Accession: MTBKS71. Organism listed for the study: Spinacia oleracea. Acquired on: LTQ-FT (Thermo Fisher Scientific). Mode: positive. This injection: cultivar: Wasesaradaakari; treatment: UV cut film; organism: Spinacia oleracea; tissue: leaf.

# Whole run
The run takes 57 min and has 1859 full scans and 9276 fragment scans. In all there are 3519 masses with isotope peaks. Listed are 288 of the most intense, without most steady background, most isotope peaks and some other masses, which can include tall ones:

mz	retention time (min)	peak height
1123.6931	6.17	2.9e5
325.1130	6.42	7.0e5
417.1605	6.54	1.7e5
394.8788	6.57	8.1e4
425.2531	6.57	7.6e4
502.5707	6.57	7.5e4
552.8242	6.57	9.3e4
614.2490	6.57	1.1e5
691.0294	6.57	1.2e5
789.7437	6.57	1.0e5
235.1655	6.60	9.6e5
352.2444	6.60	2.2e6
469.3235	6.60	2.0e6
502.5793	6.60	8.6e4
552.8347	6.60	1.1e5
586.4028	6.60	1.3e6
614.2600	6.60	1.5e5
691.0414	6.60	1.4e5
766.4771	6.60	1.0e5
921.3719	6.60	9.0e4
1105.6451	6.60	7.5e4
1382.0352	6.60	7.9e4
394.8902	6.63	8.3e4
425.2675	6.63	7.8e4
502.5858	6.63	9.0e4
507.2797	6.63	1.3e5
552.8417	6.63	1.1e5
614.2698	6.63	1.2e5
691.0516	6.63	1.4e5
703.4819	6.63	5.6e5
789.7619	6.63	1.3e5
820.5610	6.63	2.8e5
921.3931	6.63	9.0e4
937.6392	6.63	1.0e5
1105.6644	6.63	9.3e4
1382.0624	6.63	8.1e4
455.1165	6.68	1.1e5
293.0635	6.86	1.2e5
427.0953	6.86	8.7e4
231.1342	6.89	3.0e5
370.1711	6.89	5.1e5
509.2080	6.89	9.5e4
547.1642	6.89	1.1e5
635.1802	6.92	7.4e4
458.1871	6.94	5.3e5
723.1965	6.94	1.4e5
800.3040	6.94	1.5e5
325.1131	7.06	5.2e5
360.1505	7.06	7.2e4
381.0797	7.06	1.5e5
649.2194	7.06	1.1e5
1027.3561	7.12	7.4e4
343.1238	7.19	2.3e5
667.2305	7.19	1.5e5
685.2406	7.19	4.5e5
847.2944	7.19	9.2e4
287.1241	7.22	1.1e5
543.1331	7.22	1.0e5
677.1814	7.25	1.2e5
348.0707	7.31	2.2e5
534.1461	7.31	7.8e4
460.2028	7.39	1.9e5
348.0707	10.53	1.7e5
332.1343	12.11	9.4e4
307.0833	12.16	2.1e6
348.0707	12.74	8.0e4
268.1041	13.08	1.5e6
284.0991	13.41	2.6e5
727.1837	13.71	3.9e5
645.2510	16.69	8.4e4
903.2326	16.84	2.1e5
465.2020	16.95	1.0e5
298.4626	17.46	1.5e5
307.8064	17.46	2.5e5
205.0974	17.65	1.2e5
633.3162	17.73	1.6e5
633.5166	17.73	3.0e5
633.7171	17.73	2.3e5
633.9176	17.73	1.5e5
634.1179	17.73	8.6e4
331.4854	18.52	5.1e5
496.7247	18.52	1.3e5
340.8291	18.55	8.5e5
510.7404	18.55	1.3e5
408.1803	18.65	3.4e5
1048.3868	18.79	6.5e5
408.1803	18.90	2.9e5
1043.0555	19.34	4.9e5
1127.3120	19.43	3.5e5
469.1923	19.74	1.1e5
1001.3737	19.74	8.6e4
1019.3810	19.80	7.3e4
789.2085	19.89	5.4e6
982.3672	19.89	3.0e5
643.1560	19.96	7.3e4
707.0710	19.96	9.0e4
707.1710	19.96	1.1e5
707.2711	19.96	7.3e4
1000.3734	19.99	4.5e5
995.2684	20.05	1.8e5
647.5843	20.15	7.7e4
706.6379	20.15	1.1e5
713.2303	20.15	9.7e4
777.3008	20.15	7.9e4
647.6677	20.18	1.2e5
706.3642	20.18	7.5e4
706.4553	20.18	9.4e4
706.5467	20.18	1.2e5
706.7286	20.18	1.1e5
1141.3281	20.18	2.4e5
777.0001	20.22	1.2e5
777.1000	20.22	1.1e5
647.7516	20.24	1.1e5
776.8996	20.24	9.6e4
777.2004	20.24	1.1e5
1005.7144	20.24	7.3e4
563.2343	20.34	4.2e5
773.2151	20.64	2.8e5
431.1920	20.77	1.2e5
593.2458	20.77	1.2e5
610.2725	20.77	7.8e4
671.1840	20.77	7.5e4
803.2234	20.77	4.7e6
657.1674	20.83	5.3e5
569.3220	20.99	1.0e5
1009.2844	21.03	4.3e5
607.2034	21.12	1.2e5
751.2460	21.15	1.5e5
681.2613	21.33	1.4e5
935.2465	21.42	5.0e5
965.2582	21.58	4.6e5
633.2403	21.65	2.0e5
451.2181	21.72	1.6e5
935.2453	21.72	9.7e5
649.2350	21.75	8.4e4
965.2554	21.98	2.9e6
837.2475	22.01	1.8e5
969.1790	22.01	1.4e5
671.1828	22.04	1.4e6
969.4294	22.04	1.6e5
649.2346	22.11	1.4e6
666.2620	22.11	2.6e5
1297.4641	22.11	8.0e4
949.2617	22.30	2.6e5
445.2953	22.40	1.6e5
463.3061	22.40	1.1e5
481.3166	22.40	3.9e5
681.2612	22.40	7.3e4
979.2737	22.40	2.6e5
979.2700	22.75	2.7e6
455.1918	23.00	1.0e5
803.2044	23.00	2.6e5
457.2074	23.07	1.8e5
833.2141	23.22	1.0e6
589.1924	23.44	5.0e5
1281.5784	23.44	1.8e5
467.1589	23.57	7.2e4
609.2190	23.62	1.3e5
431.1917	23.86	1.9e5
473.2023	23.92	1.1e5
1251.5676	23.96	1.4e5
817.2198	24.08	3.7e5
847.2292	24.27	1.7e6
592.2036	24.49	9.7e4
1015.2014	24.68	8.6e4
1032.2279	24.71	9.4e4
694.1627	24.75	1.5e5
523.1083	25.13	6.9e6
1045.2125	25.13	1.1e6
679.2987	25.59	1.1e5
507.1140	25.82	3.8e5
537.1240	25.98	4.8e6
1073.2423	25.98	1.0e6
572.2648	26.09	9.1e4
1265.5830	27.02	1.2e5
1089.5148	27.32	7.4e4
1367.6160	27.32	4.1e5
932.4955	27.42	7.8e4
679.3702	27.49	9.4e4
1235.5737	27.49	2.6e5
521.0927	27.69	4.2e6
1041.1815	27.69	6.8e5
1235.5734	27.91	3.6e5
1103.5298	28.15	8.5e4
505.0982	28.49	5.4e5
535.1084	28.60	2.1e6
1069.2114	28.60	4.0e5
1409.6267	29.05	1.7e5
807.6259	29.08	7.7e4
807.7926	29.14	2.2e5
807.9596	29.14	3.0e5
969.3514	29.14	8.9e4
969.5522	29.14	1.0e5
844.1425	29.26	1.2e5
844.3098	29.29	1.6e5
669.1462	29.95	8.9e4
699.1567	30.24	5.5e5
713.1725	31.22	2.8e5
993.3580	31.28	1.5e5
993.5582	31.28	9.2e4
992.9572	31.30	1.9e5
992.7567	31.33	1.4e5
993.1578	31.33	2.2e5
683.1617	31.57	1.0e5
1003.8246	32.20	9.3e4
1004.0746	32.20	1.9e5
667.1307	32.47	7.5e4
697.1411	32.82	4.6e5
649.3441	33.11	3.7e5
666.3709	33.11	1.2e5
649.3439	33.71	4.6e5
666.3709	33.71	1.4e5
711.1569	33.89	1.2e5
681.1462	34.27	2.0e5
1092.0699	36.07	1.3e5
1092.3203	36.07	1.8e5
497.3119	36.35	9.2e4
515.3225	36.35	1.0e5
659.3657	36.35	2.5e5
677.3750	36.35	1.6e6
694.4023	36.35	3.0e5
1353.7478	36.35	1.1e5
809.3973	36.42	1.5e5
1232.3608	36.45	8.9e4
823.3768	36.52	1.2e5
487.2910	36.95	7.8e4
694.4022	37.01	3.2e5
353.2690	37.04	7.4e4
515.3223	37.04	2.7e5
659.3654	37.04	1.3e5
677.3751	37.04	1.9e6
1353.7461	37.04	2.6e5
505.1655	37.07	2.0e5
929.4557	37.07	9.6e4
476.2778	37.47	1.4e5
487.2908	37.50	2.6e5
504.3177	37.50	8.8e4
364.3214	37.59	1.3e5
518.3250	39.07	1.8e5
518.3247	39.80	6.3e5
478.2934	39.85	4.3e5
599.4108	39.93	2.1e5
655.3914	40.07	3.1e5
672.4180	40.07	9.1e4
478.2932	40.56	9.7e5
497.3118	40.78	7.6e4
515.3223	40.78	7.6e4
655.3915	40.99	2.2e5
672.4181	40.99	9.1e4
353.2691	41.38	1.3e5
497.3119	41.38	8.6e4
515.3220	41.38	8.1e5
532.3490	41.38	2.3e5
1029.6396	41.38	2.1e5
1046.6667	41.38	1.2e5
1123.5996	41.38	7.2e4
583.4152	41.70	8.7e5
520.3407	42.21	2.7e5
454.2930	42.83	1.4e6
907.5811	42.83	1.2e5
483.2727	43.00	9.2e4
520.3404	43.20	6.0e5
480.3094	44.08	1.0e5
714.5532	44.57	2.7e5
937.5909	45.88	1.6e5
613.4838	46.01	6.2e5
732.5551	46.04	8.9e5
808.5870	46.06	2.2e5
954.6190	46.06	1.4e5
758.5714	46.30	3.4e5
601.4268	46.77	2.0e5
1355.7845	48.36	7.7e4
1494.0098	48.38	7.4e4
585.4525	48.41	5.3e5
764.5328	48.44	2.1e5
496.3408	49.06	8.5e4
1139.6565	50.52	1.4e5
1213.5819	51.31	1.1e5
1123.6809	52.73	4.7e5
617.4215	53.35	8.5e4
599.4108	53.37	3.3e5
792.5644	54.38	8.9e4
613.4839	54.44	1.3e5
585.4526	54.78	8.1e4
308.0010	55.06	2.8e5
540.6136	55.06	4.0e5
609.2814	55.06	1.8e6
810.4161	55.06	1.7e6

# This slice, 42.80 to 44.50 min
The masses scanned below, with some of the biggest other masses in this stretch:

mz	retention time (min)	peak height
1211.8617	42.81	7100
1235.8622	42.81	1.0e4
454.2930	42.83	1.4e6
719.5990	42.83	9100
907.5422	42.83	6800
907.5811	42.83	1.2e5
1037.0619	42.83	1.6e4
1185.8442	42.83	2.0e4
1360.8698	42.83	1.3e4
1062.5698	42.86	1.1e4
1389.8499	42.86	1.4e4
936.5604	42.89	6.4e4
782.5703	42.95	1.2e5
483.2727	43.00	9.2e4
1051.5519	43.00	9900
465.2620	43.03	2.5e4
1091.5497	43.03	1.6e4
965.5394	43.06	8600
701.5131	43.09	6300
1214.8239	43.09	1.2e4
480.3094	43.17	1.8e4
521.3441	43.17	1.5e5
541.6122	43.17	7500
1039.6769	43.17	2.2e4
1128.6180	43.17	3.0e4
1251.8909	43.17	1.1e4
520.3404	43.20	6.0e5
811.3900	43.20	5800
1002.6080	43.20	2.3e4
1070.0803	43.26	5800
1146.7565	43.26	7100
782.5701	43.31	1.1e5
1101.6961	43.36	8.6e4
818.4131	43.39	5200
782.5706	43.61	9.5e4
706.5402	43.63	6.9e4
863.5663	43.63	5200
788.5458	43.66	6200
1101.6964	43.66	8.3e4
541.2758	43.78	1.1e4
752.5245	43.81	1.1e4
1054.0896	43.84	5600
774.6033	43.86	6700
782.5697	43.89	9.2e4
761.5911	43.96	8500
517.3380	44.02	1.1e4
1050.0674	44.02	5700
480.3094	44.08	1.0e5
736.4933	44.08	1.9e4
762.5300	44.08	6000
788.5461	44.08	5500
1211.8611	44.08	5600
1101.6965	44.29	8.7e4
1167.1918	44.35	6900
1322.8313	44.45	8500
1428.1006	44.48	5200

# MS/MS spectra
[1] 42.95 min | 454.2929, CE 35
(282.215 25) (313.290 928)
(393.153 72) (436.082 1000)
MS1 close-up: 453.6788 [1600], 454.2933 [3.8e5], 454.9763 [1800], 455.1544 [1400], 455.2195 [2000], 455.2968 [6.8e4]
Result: Best ion formula, uncertain: C21H45NO7P+. This scan alone may not settle the call. Much of the strong signal is not assigned to this ion.

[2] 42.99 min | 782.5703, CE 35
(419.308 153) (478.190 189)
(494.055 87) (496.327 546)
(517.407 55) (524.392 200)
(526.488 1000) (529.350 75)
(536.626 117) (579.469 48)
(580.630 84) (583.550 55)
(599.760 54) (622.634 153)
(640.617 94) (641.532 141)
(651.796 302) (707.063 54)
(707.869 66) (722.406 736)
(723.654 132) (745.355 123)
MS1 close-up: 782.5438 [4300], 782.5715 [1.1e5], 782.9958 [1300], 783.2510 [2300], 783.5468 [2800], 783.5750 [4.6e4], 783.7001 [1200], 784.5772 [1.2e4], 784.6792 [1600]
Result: Best ion formula, uncertain: C44H81NO8P+.

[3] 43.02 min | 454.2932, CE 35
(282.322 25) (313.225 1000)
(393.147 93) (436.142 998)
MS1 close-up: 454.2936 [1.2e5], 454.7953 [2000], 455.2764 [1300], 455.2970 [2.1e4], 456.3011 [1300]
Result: A weak lead: LPE 16:0, C21H44NO7P, [M+H]+. This scan alone may not settle the call. Confidence 0.66.

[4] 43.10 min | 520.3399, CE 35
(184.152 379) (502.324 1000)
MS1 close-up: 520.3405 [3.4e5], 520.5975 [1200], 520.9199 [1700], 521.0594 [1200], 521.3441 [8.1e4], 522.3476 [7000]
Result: Best ion formula, uncertain: C26H51NO7P+. This scan alone may not settle the call.

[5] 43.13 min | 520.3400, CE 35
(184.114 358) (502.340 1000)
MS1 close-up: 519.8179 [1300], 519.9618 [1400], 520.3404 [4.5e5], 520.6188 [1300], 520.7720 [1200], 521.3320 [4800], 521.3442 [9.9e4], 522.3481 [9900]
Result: Best ion formula, uncertain: C26H51NO7P+. This scan alone may not settle the call. Much of the strong signal is not assigned to this ion.

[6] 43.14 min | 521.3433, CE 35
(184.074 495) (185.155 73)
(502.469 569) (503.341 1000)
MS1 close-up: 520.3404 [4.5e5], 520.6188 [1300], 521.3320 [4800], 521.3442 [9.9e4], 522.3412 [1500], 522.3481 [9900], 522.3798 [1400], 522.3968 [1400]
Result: A weak lead: LPC 18:2, C26H51NO7P, [M]+. The selected precursor is its M+1 isotope peak. Confidence 0.66.

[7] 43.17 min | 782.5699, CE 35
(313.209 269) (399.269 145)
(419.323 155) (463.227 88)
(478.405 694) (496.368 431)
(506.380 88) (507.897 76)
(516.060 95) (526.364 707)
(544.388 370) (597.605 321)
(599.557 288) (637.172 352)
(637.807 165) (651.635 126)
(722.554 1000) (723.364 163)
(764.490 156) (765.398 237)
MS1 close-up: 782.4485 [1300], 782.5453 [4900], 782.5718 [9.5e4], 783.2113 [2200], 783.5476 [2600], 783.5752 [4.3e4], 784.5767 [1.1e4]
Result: Best ion formula, uncertain: C44H81NO8P+. Confidence 0.61.
Assigned peaks: 478.405 C26H57NO4P+; 526.364 C29H53NO5P+

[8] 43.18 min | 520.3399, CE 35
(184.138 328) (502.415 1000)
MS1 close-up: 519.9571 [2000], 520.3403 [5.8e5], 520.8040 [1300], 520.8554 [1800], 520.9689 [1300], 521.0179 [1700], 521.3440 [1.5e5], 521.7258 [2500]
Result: Best ion formula, uncertain: C26H51NO7P+. This scan alone may not settle the call. Much of the strong signal is not assigned to this ion.

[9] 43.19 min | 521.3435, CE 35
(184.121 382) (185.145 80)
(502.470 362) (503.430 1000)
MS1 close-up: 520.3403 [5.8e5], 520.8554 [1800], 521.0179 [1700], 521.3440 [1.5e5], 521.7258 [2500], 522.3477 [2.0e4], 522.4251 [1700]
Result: Best ion formula, uncertain: C26H51NO7P+. The selected precursor is its M+1 isotope peak.

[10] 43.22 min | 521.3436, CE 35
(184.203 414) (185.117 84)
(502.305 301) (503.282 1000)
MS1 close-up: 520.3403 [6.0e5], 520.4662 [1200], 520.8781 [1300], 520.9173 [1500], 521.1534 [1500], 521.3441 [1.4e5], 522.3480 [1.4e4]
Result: Best ion formula, uncertain: C26H51NO7P+. The selected precursor is its M+1 isotope peak.

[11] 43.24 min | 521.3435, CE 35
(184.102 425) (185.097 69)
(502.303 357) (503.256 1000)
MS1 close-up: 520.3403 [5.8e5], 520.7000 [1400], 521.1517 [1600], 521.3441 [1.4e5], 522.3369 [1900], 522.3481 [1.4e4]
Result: Best ion formula, uncertain: C26H51NO7P+. The selected precursor is its M+1 isotope peak.

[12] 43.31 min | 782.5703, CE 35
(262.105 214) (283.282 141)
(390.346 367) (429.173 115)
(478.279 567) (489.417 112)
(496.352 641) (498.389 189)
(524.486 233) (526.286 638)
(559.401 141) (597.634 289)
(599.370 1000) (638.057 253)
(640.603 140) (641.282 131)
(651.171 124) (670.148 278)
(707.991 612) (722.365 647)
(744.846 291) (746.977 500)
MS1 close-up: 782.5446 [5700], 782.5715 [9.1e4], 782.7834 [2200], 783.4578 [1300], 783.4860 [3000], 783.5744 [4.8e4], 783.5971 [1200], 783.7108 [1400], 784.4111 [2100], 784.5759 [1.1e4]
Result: Best ion formula, uncertain: C44H81NO8P+.

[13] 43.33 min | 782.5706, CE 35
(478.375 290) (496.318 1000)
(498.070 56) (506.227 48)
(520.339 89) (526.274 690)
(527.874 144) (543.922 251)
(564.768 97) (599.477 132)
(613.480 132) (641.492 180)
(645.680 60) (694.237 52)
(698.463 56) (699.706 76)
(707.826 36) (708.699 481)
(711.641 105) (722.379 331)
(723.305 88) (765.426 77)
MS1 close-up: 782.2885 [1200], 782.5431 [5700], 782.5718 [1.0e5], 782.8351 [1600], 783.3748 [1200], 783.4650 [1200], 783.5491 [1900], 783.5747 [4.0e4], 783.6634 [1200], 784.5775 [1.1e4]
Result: A weak lead: PC 36:4, C44H80NO8P, [M+H]+. Confidence 0.61.
Assigned peaks: 496.318 C27H47NO5P+; 520.339 C26H51NO7P+; 641.492 C37H70O6P+

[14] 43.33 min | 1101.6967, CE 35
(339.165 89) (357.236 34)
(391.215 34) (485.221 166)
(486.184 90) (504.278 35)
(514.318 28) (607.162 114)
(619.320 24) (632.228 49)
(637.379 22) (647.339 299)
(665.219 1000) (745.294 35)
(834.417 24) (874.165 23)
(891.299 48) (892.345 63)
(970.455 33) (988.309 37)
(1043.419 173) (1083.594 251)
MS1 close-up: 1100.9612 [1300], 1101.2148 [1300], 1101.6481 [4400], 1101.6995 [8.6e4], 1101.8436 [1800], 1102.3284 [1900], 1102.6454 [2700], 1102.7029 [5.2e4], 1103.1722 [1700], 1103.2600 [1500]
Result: [M+H]+ of C60H92N8O11; a weak lead is Aureobasidin A, CCC(C)C1NC(=O)C2CCCN2C(=O)C(Cc2ccccc2)N(C)C(=O)C(Cc2ccccc2)NC(=O)C(C(C)C)N(C)C(=O)C(C(C)CC)OC(=O)C(C(C)(C)O)N(C)C(=O)C(CC(C)C)NC(=O)C(C(C)C)N(C)C1=O or something close to it. Confidence 0.56.
Assigned peaks: 607.162 C29H27N4O11+; 665.219 C31H33N6O11+

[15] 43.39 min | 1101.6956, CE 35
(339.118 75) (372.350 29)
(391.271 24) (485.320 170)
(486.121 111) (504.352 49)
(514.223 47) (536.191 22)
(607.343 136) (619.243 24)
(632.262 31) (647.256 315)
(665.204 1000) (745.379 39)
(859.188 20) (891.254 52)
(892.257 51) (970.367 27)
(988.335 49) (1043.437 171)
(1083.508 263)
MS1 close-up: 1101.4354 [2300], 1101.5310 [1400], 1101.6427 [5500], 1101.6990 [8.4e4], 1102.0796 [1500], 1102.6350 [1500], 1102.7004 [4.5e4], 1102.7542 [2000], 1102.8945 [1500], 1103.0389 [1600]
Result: [M+H]+ of C60H92N8O11; a weak lead is Aureobasidin A, CCC(C)C1NC(=O)C2CCCN2C(=O)C(Cc2ccccc2)N(C)C(=O)C(Cc2ccccc2)NC(=O)C(C(C)C)N(C)C(=O)C(C(C)CC)OC(=O)C(C(C)(C)O)N(C)C(=O)C(CC(C)C)NC(=O)C(C(C)C)N(C)C1=O or something close to it. Confidence 0.56.

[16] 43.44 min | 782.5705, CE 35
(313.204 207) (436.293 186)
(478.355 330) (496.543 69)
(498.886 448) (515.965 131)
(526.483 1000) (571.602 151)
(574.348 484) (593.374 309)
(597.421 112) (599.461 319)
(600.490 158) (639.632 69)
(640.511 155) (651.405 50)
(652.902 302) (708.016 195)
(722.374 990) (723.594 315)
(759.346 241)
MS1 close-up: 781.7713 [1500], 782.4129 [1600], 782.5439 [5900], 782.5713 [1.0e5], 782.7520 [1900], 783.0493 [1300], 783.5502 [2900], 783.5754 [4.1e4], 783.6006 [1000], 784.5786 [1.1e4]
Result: A weak lead: PC 36:4, C44H80NO8P, [M+H]+.

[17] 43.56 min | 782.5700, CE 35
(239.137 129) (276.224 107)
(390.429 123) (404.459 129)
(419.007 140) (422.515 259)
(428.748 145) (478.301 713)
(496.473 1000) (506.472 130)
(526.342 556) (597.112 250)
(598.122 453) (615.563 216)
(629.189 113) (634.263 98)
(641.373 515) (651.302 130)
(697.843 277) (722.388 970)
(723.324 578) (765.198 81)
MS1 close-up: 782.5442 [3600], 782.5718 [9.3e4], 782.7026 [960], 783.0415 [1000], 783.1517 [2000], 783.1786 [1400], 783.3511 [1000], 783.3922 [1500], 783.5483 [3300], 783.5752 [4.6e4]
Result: A weak lead: PC 36:4, C44H80NO8P, [M+H]+. Much of the strong signal is not assigned to this ion.

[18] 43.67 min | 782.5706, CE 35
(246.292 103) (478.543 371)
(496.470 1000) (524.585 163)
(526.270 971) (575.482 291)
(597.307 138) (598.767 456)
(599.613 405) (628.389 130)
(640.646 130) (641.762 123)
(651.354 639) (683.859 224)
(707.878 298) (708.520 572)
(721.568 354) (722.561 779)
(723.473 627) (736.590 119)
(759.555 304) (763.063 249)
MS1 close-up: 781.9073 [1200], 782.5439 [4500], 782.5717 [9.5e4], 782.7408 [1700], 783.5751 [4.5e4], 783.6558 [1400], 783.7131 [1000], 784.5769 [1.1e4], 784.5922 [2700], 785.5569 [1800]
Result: Best ion formula, uncertain: C44H81NO8P+.

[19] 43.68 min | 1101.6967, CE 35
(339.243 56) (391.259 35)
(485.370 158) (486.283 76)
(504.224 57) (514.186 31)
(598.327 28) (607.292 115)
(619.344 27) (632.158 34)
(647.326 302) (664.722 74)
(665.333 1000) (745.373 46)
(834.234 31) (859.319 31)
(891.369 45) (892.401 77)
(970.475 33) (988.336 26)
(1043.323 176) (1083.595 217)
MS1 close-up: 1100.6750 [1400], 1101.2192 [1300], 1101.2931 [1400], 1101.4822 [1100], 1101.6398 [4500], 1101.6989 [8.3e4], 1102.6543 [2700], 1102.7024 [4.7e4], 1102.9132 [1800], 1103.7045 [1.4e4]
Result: [M+H]+ of C60H92N8O11; a weak lead is Aureobasidin A, CCC(C)C1NC(=O)C2CCCN2C(=O)C(Cc2ccccc2)N(C)C(=O)C(Cc2ccccc2)NC(=O)C(C(C)C)N(C)C(=O)C(C(C)CC)OC(=O)C(C(C)(C)O)N(C)C(=O)C(CC(C)C)NC(=O)C(C(C)C)N(C)C1=O or something close to it. This scan alone may not settle the call. Confidence 0.52.

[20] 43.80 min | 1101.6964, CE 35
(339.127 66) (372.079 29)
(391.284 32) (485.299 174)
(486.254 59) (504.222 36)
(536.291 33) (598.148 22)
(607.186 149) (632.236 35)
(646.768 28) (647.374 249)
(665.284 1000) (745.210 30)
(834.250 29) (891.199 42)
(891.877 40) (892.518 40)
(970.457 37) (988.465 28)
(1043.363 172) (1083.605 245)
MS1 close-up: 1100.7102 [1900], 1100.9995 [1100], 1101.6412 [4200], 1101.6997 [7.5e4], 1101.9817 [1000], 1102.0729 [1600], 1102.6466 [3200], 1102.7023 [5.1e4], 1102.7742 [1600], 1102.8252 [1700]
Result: [M+H]+ of C60H92N8O11; a weak lead is Aureobasidin A, CCC(C)C1NC(=O)C2CCCN2C(=O)C(Cc2ccccc2)N(C)C(=O)C(Cc2ccccc2)NC(=O)C(C(C)C)N(C)C(=O)C(C(C)CC)OC(=O)C(C(C)(C)O)N(C)C(=O)C(CC(C)C)NC(=O)C(C(C)C)N(C)C1=O or something close to it. This scan alone may not settle the call. Confidence 0.52.
Assigned peaks: 892.518 C47H70N7O10+

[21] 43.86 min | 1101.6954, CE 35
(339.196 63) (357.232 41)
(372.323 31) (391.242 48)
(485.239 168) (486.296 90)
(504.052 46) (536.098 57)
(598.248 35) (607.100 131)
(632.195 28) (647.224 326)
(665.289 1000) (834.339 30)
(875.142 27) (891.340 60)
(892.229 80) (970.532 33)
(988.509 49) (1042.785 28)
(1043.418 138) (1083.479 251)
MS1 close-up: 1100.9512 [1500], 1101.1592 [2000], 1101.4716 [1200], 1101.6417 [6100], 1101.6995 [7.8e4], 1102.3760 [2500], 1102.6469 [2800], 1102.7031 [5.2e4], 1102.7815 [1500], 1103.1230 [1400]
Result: [M+H]+ of C60H92N8O11; a weak lead is Aureobasidin A, CCC(C)C1NC(=O)C2CCCN2C(=O)C(Cc2ccccc2)N(C)C(=O)C(Cc2ccccc2)NC(=O)C(C(C)C)N(C)C(=O)C(C(C)CC)OC(=O)C(C(C)(C)O)N(C)C(=O)C(CC(C)C)NC(=O)C(C(C)C)N(C)C1=O or something close to it. Confidence 0.56. Class: Peptidomimetics.

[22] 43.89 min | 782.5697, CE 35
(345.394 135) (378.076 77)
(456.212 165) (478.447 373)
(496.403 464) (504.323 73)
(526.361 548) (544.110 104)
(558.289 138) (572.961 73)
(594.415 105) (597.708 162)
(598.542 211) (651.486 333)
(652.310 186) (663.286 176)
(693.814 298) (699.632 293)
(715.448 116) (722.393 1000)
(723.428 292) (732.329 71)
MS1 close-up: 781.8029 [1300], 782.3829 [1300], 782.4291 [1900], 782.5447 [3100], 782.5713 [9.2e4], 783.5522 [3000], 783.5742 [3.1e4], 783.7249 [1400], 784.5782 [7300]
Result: Best ion formula, uncertain: C44H81NO8P+. Much of the strong signal is not assigned to this ion.

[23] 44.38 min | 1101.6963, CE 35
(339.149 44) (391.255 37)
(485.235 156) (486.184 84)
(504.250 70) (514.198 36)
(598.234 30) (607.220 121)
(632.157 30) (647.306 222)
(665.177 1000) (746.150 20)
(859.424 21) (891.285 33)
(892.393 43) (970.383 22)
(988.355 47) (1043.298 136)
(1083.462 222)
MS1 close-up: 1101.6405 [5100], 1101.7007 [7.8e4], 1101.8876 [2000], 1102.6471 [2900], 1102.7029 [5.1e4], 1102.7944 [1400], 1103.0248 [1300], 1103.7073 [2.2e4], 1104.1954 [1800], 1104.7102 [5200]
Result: Best ion formula, uncertain: C60H93N8O11+. This scan alone may not settle the call. Much of the strong signal is not assigned to this ion.

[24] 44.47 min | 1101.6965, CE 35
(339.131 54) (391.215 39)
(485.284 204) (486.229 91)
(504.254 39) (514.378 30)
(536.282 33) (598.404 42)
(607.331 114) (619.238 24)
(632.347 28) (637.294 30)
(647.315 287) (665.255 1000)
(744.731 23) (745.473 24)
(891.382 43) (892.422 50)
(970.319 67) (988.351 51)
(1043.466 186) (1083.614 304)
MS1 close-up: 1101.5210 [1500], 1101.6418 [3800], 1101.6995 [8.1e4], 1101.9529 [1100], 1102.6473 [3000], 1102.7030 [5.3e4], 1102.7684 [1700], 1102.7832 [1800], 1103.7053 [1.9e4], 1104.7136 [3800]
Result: Likely Aureobasidin A, CCC(C)C1NC(=O)C2CCCN2C(=O)C(Cc2ccccc2)N(C)C(=O)C(Cc2ccccc2)NC(=O)C(C(C)C)N(C)C(=O)C(C(C)CC)OC(=O)C(C(C)(C)O)N(C)C(=O)C(CC(C)C)NC(=O)C(C(C)C)N(C)C1=O or a close isomer (C60H92N8O11, [M+H]+). This scan alone may not settle the call. Confidence 0.71.
Structure candidates for C60H92N8O11 [M+H]+, most likely first: Aureobasidin A, CCC(C)C1NC(=O)C2CCCN2C(=O)C(Cc2ccccc2)N(C)C(=O)C(Cc2ccccc2)NC(=O)C(C(C)C)N(C)C(=O)C(C(C)CC)OC(=O)C(C(C)(C)O)N(C)C(=O)C(CC(C)C)NC(=O)C(C(C)C)N(C)C1=O (23%); CCC(C)C1OC(=O)C(C(C)(C)O)N(C)C(=O)C(CC(C)C)NC(=O)C(C(C)C)N(C)C(=O)C(CC(C)C)NC(=O)C2CCCN2C(=O)C(Cc2ccccc2)N(C)C(=O)C(Cc2ccccc2)NC(=O)C(C(C)C)N(C)C1=O (4%); something else (73%)
Assigned peaks: 665.255 C32H37N6O10+

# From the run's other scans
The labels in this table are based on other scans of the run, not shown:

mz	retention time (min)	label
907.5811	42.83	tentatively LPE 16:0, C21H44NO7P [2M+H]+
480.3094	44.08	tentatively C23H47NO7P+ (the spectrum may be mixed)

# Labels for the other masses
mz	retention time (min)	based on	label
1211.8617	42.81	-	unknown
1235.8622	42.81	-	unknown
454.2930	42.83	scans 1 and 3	tentatively LPE 16:0, C21H44NO7P [M+H]+
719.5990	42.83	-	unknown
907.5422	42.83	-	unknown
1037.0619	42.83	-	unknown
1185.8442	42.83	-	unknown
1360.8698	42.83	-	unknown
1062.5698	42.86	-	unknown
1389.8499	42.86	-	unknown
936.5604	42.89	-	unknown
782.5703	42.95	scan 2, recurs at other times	tentatively C44H81NO8P+ (perhaps background, or a peak's tail)
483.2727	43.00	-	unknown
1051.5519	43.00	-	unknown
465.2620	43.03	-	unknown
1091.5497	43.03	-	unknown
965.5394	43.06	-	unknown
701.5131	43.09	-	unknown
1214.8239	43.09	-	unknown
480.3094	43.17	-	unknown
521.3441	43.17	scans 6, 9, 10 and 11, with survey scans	probably an isotope peak of 520.3404
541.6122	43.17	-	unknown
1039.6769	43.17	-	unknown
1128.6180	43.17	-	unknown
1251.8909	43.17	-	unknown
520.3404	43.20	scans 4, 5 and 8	tentatively C26H51NO7P+
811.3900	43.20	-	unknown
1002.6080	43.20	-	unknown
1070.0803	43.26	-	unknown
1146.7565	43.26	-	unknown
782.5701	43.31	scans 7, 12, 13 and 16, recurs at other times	tentatively PC 36:4, C44H80NO8P [M+H]+ (perhaps background, or a peak's tail)
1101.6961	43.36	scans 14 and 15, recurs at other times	tentatively Aureobasidin A or an isomer, C60H92N8O11 [M+H]+ (perhaps background, or a peak's tail)
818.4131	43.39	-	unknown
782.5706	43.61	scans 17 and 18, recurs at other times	tentatively PC 36:4, C44H80NO8P [M+H]+ (the spectrum may be mixed) (perhaps background, or a peak's tail)
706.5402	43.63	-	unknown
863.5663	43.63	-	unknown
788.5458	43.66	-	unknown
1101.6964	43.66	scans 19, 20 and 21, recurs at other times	tentatively Aureobasidin A or an isomer, C60H92N8O11 [M+H]+ (perhaps background, or a peak's tail)
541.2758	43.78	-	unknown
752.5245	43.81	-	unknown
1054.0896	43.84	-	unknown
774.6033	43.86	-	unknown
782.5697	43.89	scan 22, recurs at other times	tentatively C44H81NO8P+ (the spectrum may be mixed) (perhaps background, or a peak's tail)
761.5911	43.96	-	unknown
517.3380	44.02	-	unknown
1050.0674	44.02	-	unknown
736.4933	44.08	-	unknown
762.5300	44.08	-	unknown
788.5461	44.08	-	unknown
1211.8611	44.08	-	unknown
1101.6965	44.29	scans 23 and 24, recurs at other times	likely Aureobasidin A or an isomer, C60H92N8O11 [M+H]+ (perhaps background, or a peak's tail)
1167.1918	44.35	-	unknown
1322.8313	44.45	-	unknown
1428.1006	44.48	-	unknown